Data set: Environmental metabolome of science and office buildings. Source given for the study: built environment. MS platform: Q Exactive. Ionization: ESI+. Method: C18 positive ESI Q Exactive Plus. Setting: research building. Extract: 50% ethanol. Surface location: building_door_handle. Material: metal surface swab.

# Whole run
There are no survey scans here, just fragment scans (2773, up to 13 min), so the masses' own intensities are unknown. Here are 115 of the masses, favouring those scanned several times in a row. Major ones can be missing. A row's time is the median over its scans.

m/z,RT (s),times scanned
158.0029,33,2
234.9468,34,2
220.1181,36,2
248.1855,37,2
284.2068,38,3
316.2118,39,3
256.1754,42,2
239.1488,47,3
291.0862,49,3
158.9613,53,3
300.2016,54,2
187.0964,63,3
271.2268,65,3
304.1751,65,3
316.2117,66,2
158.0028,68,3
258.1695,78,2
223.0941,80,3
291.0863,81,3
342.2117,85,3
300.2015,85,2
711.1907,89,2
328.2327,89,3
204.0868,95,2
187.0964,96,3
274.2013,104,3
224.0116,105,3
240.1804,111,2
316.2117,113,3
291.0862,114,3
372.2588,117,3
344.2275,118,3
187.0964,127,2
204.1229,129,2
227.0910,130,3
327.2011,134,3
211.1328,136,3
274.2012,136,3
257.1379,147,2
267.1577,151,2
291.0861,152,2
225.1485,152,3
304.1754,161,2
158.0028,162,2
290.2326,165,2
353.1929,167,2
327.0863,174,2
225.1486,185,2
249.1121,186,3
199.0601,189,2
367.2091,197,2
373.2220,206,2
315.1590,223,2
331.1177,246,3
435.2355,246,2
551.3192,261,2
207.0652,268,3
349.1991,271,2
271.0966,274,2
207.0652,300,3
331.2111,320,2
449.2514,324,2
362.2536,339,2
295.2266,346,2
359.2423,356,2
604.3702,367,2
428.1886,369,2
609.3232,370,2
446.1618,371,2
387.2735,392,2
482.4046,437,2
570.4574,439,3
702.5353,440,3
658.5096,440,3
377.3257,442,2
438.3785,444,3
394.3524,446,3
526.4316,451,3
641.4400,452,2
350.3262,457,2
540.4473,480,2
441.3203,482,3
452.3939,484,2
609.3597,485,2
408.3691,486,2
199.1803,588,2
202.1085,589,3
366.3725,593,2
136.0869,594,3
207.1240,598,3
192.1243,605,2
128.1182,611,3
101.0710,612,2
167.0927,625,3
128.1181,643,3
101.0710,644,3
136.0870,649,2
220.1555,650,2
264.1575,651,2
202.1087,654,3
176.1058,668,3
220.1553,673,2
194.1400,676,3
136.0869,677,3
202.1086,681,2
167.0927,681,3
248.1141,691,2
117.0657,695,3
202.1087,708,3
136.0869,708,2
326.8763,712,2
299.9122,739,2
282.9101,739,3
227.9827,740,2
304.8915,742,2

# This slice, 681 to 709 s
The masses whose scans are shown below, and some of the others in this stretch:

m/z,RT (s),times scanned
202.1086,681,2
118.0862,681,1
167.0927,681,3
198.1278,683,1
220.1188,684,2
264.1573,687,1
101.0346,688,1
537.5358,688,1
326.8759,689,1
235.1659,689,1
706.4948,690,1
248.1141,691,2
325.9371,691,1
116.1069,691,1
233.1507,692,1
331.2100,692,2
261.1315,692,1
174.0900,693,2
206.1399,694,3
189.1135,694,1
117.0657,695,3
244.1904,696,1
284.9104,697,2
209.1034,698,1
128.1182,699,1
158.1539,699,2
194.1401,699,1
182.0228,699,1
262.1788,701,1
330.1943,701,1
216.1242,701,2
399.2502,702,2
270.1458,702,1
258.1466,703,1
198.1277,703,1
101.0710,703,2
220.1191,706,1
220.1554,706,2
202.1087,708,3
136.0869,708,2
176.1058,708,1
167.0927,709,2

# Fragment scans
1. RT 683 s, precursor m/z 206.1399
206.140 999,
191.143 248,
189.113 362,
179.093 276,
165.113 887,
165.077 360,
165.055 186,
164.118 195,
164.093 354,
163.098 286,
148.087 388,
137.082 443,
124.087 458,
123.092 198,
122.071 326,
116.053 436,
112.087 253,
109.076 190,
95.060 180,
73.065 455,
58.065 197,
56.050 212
Best ion formula, uncertain: C10H16N5+.
Assigned peaks:
m/z 56.050 C3H6N+
m/z 58.065 C3H8N+
m/z 95.060 C5H7N2+
m/z 109.076 C6H9N2+ (loss of C4H7N3)
m/z 112.087 C5H10N3+ (loss of C5H6N2)
m/z 122.071 C6H8N3+ (loss of C4H8N2)
m/z 123.092 C7H11N2+ (loss of C3H5N3)
m/z 124.087 C6H10N3+ (loss of C4H6N2)
m/z 137.082 C6H9N4+ (loss of C4H7N)
m/z 148.087 C8H10N3+ (loss of C2H6N2)
m/z 163.098 C8H11N4+ (loss of C2H5N)
m/z 164.093 C7H10N5+ (loss of C3H6)
m/z 164.118 C9H14N3+ (loss of CH2N2)
m/z 165.113 C8H13N4+ (loss of C2H3N)
m/z 189.113 C10H13N4+ (loss of NH3)
m/z 206.140 C10H16N5+ (precursor)

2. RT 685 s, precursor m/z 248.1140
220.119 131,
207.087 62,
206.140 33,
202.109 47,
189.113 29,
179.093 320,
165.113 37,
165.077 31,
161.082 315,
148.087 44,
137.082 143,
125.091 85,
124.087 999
Best ion formula, uncertain: C11H14N5O2+.
Assigned peaks:
m/z 124.087 C6H10N3+
m/z 137.082 C6H9N4+
m/z 148.087 C8H10N3+
m/z 161.082 C8H9N4+ (loss of C3H5NO2)
m/z 179.093 C8H11N4O+ (loss of C3H3NO)
m/z 202.109 C10H12N5+ (loss of CH2O2)
m/z 207.087 C9H11N4O2+ (loss of C2H3N)
m/z 220.119 C10H14N5O+ (loss of CO)

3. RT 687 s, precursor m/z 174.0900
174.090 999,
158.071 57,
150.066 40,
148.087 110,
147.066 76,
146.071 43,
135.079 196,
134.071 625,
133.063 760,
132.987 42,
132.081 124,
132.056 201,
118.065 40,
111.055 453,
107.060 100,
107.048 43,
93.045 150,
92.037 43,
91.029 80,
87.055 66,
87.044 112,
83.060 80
Low-mass fragments fit 158.071 C9H8N3+, 147.066 C7H7N4+, 146.071 C8H8N3+, 134.071 C7H8N3+, 132.081 C9H10N+, 132.056 C7H6N3+, 118.065 C8H8N+, 107.060 C6H7N2+. No confident formula. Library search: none.

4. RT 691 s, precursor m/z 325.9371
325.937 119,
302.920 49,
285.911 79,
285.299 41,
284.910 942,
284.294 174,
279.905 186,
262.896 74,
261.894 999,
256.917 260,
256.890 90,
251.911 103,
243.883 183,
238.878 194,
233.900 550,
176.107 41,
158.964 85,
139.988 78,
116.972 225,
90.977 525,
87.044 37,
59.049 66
Reads as inorganic or metal-containing ion.

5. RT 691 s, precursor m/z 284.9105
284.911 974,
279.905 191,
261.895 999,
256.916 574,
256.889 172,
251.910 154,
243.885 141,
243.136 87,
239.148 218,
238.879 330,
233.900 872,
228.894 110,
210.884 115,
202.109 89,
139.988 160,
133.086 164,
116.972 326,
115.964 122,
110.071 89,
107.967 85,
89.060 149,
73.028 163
Reads as inorganic or metal-containing ion.

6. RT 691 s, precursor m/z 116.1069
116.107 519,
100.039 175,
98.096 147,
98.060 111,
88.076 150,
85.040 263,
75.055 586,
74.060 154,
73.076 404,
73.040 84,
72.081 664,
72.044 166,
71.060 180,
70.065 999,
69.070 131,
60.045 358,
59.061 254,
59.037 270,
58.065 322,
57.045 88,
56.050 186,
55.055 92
Neutral losses: C2H4 to 88.076, C3H6 to 74.060, C2H6O to 70.065, C4H8 to 60.045. Low-mass fragments fit 98.096 C6H12N+, 88.076 C4H10NO+, 74.060 C3H8NO+, 73.076 C3H9N2+, 72.081 C4H10N+, 72.044 C3H6NO+, 71.060 C3H7N2+, 70.065 C4H8N+, 69.070 C5H9+, 60.045 C2H6NO+, 59.061 C2H7N2+, 58.065 C3H8N+, 57.045 C2H5N2+, 56.050 C3H6N+, 55.055 C4H7+. Often a marker: 70.065 (proline immonium); isomers are possible. No confident formula. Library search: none.

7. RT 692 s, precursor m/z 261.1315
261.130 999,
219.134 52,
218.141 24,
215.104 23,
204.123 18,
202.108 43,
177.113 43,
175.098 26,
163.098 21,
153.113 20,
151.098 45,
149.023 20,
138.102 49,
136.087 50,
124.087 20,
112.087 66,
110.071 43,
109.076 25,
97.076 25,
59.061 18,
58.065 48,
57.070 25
Best ion formula, uncertain: C10H22NaO6+. Another ion of the same compound would help confirm this.

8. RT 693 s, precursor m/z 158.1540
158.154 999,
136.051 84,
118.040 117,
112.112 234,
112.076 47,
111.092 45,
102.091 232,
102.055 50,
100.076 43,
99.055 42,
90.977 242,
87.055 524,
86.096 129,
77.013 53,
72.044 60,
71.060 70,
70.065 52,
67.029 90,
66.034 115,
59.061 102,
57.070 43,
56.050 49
C9H20NO+; most likely C9H19NO as [M+H]+. No structure assigned.

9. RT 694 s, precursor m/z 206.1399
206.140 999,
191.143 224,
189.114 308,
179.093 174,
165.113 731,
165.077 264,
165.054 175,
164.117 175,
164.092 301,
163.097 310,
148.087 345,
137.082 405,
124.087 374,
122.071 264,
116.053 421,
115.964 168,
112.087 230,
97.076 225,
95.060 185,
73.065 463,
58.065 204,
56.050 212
Ion formula C10H16N5+; adduct and structure open. This scan alone may not settle the call.
Assigned peaks:
m/z 56.050 C3H6N+
m/z 58.065 C3H8N+
m/z 95.060 C5H7N2+
m/z 97.076 C5H9N2+
m/z 112.087 C5H10N3+ (loss of C5H6N2)
m/z 122.071 C6H8N3+ (loss of C4H8N2)
m/z 124.087 C6H10N3+ (loss of C4H6N2)
m/z 137.082 C6H9N4+ (loss of C4H7N)
m/z 148.087 C8H10N3+ (loss of C2H6N2)
m/z 163.097 C8H11N4+ (loss of C2H5N)
m/z 164.092 C7H10N5+ (loss of C3H6)
m/z 164.117 C9H14N3+ (loss of CH2N2)
m/z 165.113 C8H13N4+ (loss of C2H3N)
m/z 189.114 C10H13N4+ (loss of NH3)
m/z 206.140 C10H16N5+ (precursor)

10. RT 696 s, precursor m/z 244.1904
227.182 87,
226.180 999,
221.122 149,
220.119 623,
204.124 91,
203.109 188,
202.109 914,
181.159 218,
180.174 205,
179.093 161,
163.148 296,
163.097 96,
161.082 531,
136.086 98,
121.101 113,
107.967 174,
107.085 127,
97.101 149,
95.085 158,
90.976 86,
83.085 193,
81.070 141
C13H26NO3+; most likely C13H25NO3 as [M+H]+. No structure assigned.

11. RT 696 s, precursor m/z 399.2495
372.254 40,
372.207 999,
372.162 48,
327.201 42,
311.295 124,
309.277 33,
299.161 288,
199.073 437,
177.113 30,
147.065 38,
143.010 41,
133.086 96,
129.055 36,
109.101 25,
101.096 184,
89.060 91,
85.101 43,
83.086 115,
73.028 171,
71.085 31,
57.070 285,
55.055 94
C18H39O7P, seen as [M+H]+; assigned to Tri(butoxyethyl)phosphate, CCCCOCCOP(=O)(OCCOCCCC)OCCOCCCC. Class: Organic phosphoric acids and derivatives.
Assigned peaks:
m/z 55.055 C4H7+
m/z 57.070 C4H9+ from *CCCC
m/z 73.028 C3H5O2+
m/z 83.086 C6H11+
m/z 85.101 C6H13+
m/z 89.060 C4H9O2+
m/z 101.096 C6H13O+ from *CCOCCCC
m/z 133.086 C6H13O3+
m/z 143.010 C2H8O5P+
m/z 199.073 C6H16O5P+
m/z 299.161 C12H28O6P+ from *OP(=O)(OCCOCCCC)OCCOCCCC
Chance of each structure for C18H39O7P [M+H]+:
Tri(butoxyethyl)phosphate, CCCCOCCOP(=O)(OCCOCCCC)OCCOCCCC: 93%
other: 7%

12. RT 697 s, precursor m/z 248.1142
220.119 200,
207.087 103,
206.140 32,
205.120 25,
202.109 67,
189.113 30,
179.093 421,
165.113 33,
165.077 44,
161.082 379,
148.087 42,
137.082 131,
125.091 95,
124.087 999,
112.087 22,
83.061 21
Best ion formula, uncertain: C11H14N5O2+.
Assigned peaks:
m/z 124.087 C6H10N3+
m/z 137.082 C6H9N4+
m/z 148.087 C8H10N3+
m/z 161.082 C8H9N4+ (loss of C3H5NO2)
m/z 165.077 C7H9N4O+ (loss of C4H5NO)
m/z 179.093 C8H11N4O+ (loss of C3H3NO)
m/z 202.109 C10H12N5+ (loss of CH2O2)
m/z 207.087 C9H11N4O2+ (loss of C2H3N)
m/z 220.119 C10H14N5O+ (loss of CO)

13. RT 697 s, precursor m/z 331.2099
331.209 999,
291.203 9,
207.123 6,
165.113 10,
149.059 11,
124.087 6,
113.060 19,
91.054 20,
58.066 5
Low-mass fragments fit 165.113 C8H13N4+, 124.087 C6H10N3+, 113.060 C6H9O2+, 91.054 C7H7+. Often a marker: 91.054 (benzyl or tropylium); isomers are possible. No confident formula. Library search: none.

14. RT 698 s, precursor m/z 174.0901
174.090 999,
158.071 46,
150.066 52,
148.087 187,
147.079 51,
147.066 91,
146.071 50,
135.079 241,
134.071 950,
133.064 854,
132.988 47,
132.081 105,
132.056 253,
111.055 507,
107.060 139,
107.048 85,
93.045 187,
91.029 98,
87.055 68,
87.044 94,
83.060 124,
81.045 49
Neutral losses: C2H2O to 132.081. Low-mass fragments fit 147.066 C7H7N4+, 146.071 C8H8N3+, 134.071 C7H8N3+, 132.081 C9H10N+, 132.056 C7H6N3+, 107.060 C6H7N2+. No confident formula. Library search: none.

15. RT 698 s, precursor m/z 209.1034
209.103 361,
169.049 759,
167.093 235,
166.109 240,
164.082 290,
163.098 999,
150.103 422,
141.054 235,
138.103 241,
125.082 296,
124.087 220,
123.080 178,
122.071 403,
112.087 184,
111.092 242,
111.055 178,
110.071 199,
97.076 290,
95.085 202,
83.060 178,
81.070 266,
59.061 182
Best ion formula, uncertain: C9H13N4O2+. This scan alone may not settle the call.
Assigned peaks:
m/z 59.061 C2H7N2+
m/z 81.070 C6H9+
m/z 83.060 C4H7N2+
m/z 95.085 C7H11+
m/z 97.076 C5H9N2+
m/z 110.071 C5H8N3+ (loss of C4H5NO2)
m/z 111.055 C5H7N2O+ (loss of C4H6N2O)
m/z 111.092 C6H11N2+ (loss of C3H2N2O2)
m/z 112.087 C5H10N3+ (loss of C4H3NO2)
m/z 122.071 C6H8N3+ (loss of C3H5NO2)
m/z 124.087 C6H10N3+ (loss of C3H3NO2)
m/z 125.082 C5H9N4+ (loss of C4H4O2)
m/z 138.103 C7H12N3+ (loss of C2HNO2)
m/z 150.103 C8H12N3+ (loss of CHNO2)
m/z 163.098 C8H11N4+ (loss of CH2O2)
m/z 164.082 C8H10N3O+ (loss of CH3NO)
m/z 167.093 C7H11N4O+ (loss of C2H2O)
m/z 209.103 C9H13N4O2+ (precursor)

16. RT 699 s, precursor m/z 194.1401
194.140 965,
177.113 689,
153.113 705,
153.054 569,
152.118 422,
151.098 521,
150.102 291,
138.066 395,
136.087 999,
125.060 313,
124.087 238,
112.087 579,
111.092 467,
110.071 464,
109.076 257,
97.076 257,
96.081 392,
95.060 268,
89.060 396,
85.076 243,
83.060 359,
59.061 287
Best ion formula, uncertain: C9H16N5+.
Assigned peaks:
m/z 59.061 C2H7N2+
m/z 83.060 C4H7N2+
m/z 85.076 C4H9N2+
m/z 95.060 C5H7N2+ (loss of C4H9N3)
m/z 96.081 C6H10N+ (loss of C3H6N4)
m/z 97.076 C5H9N2+ (loss of C4H7N3)
m/z 109.076 C6H9N2+ (loss of C3H7N3)
m/z 110.071 C5H8N3+ (loss of C4H8N2)
m/z 111.092 C6H11N2+ (loss of C3H5N3)
m/z 112.087 C5H10N3+ (loss of C4H6N2)
m/z 124.087 C6H10N3+ (loss of C3H6N2)
m/z 136.087 C7H10N3+ (loss of C2H6N2)
m/z 150.102 C8H12N3+ (loss of CH4N2)
m/z 151.098 C7H11N4+ (loss of C2H5N)
m/z 152.118 C8H14N3+ (loss of CH2N2)
m/z 153.113 C7H13N4+ (loss of C2H3N)
m/z 194.140 C9H16N5+ (precursor)

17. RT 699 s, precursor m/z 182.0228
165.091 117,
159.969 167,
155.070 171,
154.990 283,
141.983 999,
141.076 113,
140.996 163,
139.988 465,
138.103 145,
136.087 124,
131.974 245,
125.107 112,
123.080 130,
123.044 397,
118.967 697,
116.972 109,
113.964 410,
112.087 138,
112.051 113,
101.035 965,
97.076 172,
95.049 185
Low-mass fragments fit 101.035 C3H5N2O2+. No confident formula. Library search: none.

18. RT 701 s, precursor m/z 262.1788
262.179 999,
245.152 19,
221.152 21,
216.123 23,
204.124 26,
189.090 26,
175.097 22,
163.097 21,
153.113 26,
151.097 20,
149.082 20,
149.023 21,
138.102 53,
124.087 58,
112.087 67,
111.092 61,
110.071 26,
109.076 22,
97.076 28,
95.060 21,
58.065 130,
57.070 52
Neutral losses: NH3 to 245.152. Low-mass fragments fit 153.113 C7H13N4+, 151.097 C7H11N4+, 149.082 C7H9N4+, 112.087 C5H10N3+, 111.092 C6H11N2+, 97.076 C5H9N2+, 58.065 C3H8N+, 57.070 C4H9+. Tentative formulas, best first: C11H25ClN5+, score 0.11. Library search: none.

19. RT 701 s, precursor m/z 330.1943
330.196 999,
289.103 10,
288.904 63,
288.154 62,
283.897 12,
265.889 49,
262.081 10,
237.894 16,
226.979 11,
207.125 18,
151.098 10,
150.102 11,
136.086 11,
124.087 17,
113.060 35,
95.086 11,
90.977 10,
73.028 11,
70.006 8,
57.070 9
Low-mass fragments fit 151.098 C7H11N4+, 150.102 C8H12N3+, 124.087 C6H10N3+, 113.060 C6H9O2+, 95.086 C7H11+, 73.028 C3H5O2+. No confident formula. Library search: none.

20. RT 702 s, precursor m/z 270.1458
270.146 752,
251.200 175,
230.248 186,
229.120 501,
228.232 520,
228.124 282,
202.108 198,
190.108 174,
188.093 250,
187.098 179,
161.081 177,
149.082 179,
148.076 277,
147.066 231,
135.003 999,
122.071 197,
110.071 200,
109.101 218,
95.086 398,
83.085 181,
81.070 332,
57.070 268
Low-mass fragments fit 149.082 C7H9N4+, 147.066 C7H7N4+, 122.071 C6H8N3+, 110.071 C5H8N3+, 109.101 C8H13+, 95.086 C7H11+, 83.085 C6H11+, 81.070 C6H9+, 57.070 C4H9+. Often a marker: 110.071 (histidine immonium); isomers are possible. No confident formula. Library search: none.

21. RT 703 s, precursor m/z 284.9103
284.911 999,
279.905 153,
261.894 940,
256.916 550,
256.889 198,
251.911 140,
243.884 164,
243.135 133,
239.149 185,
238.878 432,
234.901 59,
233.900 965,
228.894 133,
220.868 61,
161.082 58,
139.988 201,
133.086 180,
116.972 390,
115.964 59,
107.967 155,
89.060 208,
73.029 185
Reads as inorganic or metal-containing ion.

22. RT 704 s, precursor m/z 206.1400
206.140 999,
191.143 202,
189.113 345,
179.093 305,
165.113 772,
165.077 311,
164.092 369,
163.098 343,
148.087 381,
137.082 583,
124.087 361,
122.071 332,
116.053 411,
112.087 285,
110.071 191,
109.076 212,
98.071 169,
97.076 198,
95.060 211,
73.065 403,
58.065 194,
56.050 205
Best ion formula, uncertain: C10H16N5+.
Assigned peaks:
m/z 56.050 C3H6N+
m/z 58.065 C3H8N+
m/z 95.060 C5H7N2+
m/z 97.076 C5H9N2+
m/z 98.071 C4H8N3+
m/z 109.076 C6H9N2+ (loss of C4H7N3)
m/z 110.071 C5H8N3+ (loss of C5H8N2)
m/z 112.087 C5H10N3+ (loss of C5H6N2)
m/z 122.071 C6H8N3+ (loss of C4H8N2)
m/z 124.087 C6H10N3+ (loss of C4H6N2)
m/z 137.082 C6H9N4+ (loss of C4H7N)
m/z 148.087 C8H10N3+ (loss of C2H6N2)
m/z 163.098 C8H11N4+ (loss of C2H5N)
m/z 164.092 C7H10N5+ (loss of C3H6)
m/z 165.113 C8H13N4+ (loss of C2H3N)
m/z 189.113 C10H13N4+ (loss of NH3)
m/z 206.140 C10H16N5+ (precursor)

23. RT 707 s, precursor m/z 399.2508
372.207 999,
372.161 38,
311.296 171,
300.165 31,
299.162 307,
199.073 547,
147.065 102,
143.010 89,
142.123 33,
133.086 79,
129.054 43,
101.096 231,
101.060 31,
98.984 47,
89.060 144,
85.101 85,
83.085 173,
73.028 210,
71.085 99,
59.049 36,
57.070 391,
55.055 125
C18H39O7P, seen as [M+H]+; assigned to Tri(butoxyethyl)phosphate, CCCCOCCOP(=O)(OCCOCCCC)OCCOCCCC. Class: Organic phosphoric acids and derivatives.
Assigned peaks:
m/z 55.055 C4H7+
m/z 57.070 C4H9+ from *CCCC
m/z 71.085 C5H11+
m/z 73.028 C3H5O2+
m/z 83.085 C6H11+
m/z 85.101 C6H13+
m/z 89.060 C4H9O2+
m/z 98.984 H4O4P+
m/z 101.096 C6H13O+ from *CCOCCCC
m/z 129.054 C6H9O3+
m/z 133.086 C6H13O3+
m/z 143.010 C2H8O5P+
m/z 147.065 C6H11O4+
m/z 199.073 C6H16O5P+
m/z 299.162 C12H28O6P+ from *OP(=O)(OCCOCCCC)OCCOCCCC
Chance of each structure for C18H39O7P [M+H]+:
Tri(butoxyethyl)phosphate, CCCCOCCOP(=O)(OCCOCCCC)OCCOCCCC: 94%
other: 6%

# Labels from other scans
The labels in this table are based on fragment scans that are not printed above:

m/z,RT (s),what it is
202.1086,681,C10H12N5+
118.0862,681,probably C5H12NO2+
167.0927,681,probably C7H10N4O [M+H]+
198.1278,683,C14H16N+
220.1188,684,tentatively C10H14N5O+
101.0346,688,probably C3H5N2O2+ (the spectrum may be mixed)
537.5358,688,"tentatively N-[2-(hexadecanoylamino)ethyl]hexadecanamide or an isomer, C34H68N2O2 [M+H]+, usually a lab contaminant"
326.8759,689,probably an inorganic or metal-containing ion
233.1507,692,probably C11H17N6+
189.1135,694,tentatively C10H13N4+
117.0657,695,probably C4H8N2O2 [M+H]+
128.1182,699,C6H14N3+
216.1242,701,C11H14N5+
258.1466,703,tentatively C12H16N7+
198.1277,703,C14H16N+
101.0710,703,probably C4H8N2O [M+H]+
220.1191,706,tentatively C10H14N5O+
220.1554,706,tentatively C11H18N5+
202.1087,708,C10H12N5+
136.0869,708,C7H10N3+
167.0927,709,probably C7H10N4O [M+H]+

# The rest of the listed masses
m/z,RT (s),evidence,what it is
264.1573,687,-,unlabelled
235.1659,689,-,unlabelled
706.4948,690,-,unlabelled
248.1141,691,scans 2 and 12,tentatively C11H14N5O2+
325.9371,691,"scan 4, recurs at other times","probably an inorganic or metal-containing ion (perhaps background, or a peak's tail)"
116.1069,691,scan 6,unlabelled
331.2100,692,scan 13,unlabelled
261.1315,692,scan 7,tentatively C10H22NaO6+
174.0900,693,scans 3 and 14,unlabelled
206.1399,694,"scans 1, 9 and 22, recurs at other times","tentatively C10H16N5+ (perhaps background, or a peak's tail)"
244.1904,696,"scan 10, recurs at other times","probably C13H25NO3 [M+H]+ (perhaps background, or a peak's tail)"
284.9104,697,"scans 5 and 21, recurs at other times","probably an inorganic or metal-containing ion (perhaps background, or a peak's tail)"
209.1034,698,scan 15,tentatively C9H13N4O2+
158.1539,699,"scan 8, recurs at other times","probably C9H19NO [M+H]+ (perhaps background, or a peak's tail)"
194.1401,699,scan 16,tentatively C9H16N5+
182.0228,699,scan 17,unlabelled
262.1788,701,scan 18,unlabelled
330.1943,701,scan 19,unlabelled
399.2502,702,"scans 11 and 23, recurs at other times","Tri(butoxyethyl)phosphate, C18H39O7P [M+H]+, usually a lab contaminant (perhaps background, or a peak's tail)"
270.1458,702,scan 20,unlabelled
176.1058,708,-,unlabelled